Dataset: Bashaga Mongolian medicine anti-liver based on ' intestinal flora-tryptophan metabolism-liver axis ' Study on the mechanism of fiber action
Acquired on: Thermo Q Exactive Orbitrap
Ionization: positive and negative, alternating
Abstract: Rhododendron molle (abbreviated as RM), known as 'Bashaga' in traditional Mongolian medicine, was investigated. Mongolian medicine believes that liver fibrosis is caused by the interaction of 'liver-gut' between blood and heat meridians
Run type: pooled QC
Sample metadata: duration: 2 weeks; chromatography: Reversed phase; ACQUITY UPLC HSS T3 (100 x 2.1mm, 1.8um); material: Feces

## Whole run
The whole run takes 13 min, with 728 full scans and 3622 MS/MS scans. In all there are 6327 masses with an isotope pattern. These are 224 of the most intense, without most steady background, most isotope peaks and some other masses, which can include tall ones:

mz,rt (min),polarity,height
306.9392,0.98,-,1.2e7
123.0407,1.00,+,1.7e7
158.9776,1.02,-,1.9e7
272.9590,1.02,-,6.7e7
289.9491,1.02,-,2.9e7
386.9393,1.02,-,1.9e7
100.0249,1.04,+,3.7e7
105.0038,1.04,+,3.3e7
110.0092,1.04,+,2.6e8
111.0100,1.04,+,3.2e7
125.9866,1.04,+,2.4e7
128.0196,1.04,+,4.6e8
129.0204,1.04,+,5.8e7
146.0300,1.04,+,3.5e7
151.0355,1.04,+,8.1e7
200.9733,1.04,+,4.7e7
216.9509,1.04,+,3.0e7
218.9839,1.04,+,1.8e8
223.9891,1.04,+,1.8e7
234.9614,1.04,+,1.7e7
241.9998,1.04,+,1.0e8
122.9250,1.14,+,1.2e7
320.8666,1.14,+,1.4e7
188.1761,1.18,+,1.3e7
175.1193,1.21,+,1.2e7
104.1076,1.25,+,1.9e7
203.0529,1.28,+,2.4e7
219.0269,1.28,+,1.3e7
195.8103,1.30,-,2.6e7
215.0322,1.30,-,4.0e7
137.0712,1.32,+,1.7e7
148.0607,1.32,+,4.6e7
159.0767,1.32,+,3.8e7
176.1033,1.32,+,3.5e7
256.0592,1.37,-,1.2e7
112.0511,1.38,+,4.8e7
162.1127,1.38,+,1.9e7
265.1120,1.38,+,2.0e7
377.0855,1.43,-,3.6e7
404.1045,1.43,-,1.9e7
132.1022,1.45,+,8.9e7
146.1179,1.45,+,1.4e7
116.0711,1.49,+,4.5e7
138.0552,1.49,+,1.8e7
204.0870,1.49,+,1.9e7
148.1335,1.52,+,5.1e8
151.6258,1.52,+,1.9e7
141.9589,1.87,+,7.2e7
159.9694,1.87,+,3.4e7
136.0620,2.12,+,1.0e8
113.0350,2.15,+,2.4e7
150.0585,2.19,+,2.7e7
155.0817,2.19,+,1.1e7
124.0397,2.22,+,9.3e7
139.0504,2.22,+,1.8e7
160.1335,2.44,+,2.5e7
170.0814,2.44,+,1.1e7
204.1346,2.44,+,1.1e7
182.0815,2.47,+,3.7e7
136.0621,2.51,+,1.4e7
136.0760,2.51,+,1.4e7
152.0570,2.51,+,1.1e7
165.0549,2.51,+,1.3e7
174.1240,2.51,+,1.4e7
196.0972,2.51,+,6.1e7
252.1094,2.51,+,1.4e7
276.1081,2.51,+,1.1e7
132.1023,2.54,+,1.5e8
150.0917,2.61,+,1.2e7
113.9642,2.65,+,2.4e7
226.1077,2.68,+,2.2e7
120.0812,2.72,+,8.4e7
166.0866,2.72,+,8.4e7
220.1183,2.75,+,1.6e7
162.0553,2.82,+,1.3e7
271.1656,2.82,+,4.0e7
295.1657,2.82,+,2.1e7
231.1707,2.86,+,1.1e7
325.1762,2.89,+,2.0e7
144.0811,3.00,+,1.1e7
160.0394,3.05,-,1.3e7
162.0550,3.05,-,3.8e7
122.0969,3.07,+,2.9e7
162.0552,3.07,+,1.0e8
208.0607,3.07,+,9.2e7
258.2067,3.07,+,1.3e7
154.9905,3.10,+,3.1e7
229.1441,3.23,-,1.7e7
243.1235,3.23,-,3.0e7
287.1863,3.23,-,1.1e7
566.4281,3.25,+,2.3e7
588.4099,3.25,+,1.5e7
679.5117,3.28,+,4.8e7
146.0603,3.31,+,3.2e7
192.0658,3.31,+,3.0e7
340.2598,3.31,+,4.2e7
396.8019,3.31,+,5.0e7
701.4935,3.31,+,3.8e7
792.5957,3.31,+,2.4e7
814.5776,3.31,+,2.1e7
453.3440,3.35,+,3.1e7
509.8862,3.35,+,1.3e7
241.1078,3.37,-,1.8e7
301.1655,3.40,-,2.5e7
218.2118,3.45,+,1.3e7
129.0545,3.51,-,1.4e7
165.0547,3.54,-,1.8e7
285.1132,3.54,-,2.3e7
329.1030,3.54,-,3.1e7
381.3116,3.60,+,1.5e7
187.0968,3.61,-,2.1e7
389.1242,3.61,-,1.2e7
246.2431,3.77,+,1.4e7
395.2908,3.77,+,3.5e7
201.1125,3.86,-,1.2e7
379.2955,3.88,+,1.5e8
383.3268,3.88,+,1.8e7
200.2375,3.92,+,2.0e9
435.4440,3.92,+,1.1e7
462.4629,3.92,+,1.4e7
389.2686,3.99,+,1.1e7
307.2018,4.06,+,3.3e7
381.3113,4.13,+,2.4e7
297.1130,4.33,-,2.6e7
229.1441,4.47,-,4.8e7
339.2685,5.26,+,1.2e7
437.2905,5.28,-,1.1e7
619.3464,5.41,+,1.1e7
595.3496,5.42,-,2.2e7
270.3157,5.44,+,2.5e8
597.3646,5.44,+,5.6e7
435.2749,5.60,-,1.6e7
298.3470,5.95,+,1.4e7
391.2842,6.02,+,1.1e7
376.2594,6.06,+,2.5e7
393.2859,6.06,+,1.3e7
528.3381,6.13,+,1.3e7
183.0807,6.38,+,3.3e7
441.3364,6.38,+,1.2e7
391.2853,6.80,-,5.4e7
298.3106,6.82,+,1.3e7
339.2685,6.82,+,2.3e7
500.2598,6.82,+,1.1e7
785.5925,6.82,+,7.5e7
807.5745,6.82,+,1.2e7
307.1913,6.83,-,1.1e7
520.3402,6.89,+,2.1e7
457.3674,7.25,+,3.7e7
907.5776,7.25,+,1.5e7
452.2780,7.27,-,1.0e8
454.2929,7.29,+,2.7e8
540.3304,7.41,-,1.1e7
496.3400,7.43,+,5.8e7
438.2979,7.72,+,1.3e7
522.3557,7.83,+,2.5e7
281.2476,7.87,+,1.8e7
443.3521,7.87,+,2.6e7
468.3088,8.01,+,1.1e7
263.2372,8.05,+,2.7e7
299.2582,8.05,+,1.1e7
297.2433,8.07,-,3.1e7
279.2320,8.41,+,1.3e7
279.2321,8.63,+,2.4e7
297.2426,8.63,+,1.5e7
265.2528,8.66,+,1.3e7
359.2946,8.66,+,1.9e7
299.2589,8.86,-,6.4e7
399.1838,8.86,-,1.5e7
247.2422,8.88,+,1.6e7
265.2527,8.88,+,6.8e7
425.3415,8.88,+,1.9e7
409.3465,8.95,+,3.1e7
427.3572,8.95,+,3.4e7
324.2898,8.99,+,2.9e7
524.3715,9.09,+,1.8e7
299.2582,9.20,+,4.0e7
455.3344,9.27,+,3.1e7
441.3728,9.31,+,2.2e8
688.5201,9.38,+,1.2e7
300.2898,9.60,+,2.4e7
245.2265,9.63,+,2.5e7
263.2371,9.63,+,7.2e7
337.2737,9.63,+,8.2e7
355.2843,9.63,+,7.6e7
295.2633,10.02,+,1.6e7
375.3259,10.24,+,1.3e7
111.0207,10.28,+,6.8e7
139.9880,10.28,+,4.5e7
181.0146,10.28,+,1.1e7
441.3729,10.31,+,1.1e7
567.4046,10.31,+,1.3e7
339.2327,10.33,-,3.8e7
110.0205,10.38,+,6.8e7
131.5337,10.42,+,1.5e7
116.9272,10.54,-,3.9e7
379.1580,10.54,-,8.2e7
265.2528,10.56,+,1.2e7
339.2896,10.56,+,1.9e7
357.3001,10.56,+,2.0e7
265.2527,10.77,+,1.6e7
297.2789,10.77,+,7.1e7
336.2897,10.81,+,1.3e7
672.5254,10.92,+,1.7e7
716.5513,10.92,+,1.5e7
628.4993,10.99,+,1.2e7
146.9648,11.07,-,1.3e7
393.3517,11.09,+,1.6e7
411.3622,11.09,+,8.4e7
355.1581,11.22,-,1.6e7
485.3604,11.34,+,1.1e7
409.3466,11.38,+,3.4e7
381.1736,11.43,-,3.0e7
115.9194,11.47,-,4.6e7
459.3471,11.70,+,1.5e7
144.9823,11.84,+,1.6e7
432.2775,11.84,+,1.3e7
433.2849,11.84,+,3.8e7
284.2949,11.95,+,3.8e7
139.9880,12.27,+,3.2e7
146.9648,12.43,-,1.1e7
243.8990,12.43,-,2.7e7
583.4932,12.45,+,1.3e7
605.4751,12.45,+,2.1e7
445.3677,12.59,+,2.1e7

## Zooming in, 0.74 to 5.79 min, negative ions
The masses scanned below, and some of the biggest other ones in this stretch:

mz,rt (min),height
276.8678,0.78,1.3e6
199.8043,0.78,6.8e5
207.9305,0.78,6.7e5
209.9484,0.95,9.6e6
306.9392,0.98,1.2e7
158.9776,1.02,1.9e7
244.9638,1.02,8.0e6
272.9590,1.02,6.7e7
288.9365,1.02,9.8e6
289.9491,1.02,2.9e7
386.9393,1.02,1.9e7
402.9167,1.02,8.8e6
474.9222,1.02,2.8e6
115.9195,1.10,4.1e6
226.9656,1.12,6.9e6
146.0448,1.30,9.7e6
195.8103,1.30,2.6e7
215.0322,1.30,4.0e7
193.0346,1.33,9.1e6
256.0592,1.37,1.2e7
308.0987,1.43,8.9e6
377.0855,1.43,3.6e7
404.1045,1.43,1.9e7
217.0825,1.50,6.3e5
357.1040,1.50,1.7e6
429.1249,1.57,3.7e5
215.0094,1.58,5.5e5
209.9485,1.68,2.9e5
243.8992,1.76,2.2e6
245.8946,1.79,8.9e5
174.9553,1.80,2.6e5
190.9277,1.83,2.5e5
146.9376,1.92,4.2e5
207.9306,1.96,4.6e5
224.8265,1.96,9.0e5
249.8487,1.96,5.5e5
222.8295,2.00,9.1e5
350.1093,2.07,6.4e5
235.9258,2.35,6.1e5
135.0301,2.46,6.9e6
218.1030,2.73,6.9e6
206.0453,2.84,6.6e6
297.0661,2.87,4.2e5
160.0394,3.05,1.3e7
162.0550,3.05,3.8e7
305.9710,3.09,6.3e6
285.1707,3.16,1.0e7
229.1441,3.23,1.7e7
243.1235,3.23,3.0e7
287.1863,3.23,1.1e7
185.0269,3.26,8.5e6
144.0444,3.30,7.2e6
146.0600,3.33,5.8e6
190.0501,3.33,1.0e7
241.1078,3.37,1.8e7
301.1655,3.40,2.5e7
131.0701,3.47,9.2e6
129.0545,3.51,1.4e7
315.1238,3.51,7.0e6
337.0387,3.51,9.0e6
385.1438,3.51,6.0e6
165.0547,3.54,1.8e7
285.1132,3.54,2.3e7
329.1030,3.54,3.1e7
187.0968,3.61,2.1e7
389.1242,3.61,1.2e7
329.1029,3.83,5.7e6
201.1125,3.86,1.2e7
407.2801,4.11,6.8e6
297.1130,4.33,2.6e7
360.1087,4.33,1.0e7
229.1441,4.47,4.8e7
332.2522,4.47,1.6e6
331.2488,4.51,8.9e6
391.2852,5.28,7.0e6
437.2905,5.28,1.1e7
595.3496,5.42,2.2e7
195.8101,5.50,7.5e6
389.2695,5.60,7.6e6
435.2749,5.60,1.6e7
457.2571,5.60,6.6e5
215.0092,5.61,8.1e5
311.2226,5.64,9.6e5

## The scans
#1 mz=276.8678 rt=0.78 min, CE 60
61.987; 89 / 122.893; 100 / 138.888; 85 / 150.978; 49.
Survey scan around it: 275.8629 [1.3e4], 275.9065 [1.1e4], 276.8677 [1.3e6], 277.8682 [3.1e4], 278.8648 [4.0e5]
Likely inorganic or metal-containing ion. This scan alone may not settle the call. (p = 0.78)

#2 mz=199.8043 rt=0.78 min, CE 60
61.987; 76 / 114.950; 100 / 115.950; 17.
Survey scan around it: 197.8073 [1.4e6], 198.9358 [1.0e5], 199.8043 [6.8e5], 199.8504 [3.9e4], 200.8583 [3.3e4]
Likely inorganic or metal-containing ion. This scan alone may not settle the call. (p = 0.78)

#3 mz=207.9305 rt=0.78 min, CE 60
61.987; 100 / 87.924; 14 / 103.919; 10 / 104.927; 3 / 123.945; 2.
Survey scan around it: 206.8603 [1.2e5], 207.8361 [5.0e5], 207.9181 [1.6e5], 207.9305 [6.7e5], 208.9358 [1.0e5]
Likely inorganic or metal-containing ion. (p = 0.80) The spectrum may be mixed.

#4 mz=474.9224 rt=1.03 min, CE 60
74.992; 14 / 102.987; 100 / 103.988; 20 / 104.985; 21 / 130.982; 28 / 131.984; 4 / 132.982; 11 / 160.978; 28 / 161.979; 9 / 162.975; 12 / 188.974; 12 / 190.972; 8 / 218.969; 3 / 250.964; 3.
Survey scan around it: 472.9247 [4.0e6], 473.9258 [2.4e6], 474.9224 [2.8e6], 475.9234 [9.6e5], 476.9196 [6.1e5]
Likely inorganic or metal-containing ion. (p = 0.65)

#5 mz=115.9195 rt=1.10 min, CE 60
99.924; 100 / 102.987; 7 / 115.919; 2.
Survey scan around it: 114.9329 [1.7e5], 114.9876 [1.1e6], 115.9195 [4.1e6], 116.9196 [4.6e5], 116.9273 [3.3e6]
Likely inorganic or metal-containing ion. (p = 0.65)

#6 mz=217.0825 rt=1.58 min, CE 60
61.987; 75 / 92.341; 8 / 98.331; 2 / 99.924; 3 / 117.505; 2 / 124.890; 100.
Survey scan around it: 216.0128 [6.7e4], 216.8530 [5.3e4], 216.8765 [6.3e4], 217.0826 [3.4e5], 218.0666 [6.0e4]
Likely inorganic or metal-containing ion. (p = 0.80)

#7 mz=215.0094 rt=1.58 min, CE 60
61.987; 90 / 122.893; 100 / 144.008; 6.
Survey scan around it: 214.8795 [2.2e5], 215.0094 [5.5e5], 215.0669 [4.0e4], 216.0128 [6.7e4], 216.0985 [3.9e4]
Likely inorganic or metal-containing ion. (p = 0.80)

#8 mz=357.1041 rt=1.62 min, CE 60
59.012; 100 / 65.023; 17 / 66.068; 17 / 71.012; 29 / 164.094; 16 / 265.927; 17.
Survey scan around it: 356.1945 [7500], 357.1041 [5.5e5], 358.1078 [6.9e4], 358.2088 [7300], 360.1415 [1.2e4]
Tentative composition C12H21O12-. Some main peaks are unassigned, so the spectrum may be mixed.

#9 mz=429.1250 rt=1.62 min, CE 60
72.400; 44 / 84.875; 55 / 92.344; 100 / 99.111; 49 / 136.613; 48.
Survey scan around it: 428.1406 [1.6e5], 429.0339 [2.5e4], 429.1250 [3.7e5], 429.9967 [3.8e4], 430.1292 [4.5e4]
Tentative composition C15H25O14-. Another ion of the same compound would help confirm this. Some main peaks are unassigned, so the spectrum may be mixed.

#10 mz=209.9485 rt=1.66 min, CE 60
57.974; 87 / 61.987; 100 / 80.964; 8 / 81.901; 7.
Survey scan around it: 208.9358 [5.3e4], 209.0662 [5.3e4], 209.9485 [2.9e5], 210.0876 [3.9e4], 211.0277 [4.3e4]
Likely inorganic or metal-containing ion. (p = 0.80)

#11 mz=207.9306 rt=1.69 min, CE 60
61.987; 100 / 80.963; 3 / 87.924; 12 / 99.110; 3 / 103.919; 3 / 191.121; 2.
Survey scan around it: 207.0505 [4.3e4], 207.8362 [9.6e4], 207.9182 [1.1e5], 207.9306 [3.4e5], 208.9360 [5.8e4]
Likely inorganic or metal-containing ion. (p = 0.80)

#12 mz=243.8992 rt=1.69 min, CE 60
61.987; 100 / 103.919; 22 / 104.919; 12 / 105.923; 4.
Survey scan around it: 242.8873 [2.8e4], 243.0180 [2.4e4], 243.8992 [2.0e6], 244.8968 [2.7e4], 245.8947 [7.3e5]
Likely inorganic or metal-containing ion. (p = 0.80)

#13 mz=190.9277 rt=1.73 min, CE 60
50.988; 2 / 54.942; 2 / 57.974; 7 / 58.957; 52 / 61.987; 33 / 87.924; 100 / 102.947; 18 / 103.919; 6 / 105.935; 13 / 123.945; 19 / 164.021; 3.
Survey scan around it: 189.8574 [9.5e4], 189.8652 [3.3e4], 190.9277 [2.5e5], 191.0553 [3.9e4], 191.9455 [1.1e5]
Likely inorganic or metal-containing ion. (p = 0.80)

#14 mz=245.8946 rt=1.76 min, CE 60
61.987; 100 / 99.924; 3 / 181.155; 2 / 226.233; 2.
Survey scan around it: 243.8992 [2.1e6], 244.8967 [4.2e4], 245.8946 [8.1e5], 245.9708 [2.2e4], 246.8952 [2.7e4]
Likely inorganic or metal-containing ion. (p = 0.65)

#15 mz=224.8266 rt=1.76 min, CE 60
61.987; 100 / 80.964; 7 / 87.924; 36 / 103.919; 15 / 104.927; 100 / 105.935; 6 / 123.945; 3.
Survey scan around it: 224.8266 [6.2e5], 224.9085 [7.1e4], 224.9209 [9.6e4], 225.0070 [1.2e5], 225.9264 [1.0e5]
Likely inorganic or metal-containing ion. (p = 0.80)

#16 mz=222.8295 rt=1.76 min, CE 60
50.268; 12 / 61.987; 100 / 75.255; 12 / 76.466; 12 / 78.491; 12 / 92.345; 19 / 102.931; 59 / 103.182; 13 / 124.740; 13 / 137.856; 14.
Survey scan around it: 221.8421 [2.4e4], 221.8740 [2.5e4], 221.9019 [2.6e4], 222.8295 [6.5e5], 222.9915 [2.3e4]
Likely inorganic or metal-containing ion. This scan alone may not settle the call. (p = 0.78)

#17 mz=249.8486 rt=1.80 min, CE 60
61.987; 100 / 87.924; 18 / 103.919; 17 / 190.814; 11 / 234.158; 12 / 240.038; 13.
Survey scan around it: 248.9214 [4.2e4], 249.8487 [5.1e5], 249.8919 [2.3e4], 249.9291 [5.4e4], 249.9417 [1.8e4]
Likely inorganic or metal-containing ion. This scan alone may not settle the call. (p = 0.78)

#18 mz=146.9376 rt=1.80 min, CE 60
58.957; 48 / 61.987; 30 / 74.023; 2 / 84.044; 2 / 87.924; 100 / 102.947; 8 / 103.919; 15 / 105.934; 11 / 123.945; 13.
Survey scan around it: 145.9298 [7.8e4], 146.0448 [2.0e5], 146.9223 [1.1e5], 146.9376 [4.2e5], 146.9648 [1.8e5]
Likely inorganic or metal-containing ion. (p = 0.80)

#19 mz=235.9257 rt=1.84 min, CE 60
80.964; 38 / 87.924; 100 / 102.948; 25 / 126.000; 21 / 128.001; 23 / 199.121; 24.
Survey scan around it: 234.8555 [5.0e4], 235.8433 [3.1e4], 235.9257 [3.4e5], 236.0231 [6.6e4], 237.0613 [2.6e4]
Likely inorganic or metal-containing ion. This scan alone may not settle the call. (p = 0.78)

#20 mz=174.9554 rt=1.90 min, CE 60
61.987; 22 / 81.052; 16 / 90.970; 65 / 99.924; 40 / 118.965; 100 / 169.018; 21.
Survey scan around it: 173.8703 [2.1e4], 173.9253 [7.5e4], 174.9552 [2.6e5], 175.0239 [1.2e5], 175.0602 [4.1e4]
Likely inorganic or metal-containing ion. (p = 0.80)

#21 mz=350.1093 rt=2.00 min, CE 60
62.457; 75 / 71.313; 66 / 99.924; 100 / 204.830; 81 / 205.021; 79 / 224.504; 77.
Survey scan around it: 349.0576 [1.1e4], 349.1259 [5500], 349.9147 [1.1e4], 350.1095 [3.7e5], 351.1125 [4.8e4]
Tentative composition C13H20NO10-. Some main peaks are unassigned, so the spectrum may be mixed.

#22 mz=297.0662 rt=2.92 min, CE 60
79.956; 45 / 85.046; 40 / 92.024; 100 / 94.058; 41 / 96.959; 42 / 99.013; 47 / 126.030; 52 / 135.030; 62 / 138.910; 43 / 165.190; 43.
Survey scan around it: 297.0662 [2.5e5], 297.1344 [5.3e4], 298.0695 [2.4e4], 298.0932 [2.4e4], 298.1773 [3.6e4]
Tentative composition C11H13N4O4S-.

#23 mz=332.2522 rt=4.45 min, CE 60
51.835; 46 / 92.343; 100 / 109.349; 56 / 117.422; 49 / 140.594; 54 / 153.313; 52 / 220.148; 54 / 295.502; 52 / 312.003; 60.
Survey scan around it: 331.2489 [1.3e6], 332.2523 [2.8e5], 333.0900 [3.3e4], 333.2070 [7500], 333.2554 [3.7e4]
Tentative composition C18H35O5-. What was isolated is the M+1 isotope of that ion.

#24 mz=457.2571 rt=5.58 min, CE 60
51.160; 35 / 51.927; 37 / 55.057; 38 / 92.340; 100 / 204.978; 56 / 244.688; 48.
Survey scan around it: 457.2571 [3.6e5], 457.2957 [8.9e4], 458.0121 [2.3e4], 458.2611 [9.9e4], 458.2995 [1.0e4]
Tentative composition C25H38NaO6-. Another ion of the same compound would help confirm this. Some main peaks are unassigned, so the spectrum may be mixed.

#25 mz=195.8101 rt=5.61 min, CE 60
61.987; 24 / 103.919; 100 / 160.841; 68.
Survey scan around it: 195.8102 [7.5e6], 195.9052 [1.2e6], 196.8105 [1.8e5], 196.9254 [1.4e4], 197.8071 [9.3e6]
Likely inorganic or metal-containing ion. This scan alone may not settle the call. (p = 0.78)

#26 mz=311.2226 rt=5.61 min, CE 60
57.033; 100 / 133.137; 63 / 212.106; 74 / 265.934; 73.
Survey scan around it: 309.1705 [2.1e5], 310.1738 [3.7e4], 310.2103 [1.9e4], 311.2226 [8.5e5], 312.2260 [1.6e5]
Tentative composition C18H31O4-.

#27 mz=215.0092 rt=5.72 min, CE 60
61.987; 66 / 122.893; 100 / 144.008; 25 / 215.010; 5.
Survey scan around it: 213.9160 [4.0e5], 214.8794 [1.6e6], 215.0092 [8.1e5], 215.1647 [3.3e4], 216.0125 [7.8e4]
Likely inorganic or metal-containing ion. (p = 0.80) The spectrum may be mixed.

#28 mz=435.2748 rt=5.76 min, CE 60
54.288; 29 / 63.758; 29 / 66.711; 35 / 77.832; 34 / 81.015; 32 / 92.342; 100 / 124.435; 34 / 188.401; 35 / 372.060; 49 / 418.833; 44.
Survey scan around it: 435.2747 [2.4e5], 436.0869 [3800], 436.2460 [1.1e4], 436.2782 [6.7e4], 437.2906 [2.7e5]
Ion formula C25H39O6-; adduct and structure open. This scan alone may not settle the call. Some main peaks are unassigned, so the spectrum may be mixed.

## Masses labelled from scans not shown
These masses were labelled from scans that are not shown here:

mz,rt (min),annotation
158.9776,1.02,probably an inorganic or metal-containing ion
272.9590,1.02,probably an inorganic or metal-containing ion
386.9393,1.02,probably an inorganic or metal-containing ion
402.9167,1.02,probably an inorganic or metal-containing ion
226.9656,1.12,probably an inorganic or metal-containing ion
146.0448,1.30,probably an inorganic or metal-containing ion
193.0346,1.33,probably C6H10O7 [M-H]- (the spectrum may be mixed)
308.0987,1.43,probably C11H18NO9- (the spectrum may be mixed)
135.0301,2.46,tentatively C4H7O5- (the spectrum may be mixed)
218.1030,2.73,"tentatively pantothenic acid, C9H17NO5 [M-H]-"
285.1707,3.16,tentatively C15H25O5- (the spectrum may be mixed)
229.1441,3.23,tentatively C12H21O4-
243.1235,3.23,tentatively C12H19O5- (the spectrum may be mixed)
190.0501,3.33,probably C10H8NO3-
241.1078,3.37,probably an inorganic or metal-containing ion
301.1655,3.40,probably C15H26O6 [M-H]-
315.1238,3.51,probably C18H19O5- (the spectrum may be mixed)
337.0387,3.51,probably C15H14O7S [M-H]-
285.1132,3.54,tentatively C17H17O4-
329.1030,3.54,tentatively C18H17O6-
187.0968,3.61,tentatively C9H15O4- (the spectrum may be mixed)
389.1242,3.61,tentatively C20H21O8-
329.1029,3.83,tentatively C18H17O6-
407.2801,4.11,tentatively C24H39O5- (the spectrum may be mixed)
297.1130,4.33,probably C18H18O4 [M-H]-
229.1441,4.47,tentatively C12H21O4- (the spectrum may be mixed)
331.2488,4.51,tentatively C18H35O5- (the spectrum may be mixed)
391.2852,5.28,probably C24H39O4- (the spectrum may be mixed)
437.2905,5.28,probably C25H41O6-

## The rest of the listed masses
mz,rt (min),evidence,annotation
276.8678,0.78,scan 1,probably an inorganic or metal-containing ion
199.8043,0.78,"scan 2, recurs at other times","probably an inorganic or metal-containing ion (perhaps background, or a peak's tail)"
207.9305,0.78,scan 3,probably an inorganic or metal-containing ion
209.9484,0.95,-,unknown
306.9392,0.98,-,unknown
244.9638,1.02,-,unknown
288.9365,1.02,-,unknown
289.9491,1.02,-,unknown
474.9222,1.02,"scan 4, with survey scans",probably an isotope peak of 472.9246
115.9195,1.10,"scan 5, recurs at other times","probably an inorganic or metal-containing ion (perhaps background, or a peak's tail)"
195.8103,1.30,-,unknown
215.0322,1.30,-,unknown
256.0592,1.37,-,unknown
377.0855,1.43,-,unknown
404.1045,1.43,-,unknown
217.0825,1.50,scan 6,probably an inorganic or metal-containing ion
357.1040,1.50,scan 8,tentatively C12H21O12- (the spectrum may be mixed)
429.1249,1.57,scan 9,tentatively C15H25O14- (the spectrum may be mixed)
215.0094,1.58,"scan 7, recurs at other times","probably an inorganic or metal-containing ion (perhaps background, or a peak's tail)"
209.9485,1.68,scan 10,probably an inorganic or metal-containing ion
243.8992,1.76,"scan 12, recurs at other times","probably an inorganic or metal-containing ion (perhaps background, or a peak's tail)"
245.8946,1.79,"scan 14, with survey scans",probably an isotope peak of 243.8992
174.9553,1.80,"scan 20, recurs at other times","probably an inorganic or metal-containing ion (perhaps background, or a peak's tail)"
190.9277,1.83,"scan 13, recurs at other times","probably an inorganic or metal-containing ion (perhaps background, or a peak's tail)"
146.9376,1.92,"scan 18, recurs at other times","probably an inorganic or metal-containing ion (perhaps background, or a peak's tail)"
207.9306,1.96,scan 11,probably an inorganic or metal-containing ion
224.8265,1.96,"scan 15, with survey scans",probably an isotope peak of 222.8295
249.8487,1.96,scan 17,probably an inorganic or metal-containing ion
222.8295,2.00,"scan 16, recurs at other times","probably an inorganic or metal-containing ion (perhaps background, or a peak's tail)"
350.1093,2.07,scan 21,tentatively C13H20NO10- (the spectrum may be mixed)
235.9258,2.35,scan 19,probably an inorganic or metal-containing ion
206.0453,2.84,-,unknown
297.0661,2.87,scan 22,tentatively C11H13N4O4S-
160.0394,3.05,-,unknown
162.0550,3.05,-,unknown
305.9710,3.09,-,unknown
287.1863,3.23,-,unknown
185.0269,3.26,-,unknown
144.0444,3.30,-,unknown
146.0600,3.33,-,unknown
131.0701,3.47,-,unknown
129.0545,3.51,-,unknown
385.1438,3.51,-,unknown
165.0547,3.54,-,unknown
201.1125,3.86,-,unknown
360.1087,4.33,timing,probably [M+NO3]- of the molecule that gives 297.1130 (C18H18O4)
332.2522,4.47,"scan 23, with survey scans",probably an isotope peak of 331.2488
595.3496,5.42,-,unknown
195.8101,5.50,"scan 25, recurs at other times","probably an inorganic or metal-containing ion (perhaps background, or a peak's tail)"
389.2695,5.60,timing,probably [M-H]- of the molecule that gives 435.2749 (C24H38O4)
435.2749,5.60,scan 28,"probably C25H39O6- (the spectrum may be mixed), which with 389.2695 and 457.2571 fits [M+HCOO]- of C24H38O4"
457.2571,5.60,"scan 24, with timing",probably [M-H+HCOONa]- of the molecule that gives 435.2749 (C24H38O4)
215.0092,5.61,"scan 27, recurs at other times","probably an inorganic or metal-containing ion (perhaps background, or a peak's tail)"
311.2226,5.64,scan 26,tentatively C18H31O4-

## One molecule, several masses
- At 4.33 min, 2 masses probably come from one molecule, C18H18O4: 297.1130 [M-H]- and 360.1087 [M+NO3]-.
- At 5.60 min, 3 masses probably come from one molecule, C24H38O4: 435.2749 [M+HCOO]-, 389.2695 [M-H]- and 457.2571 [M-H+HCOONa]-.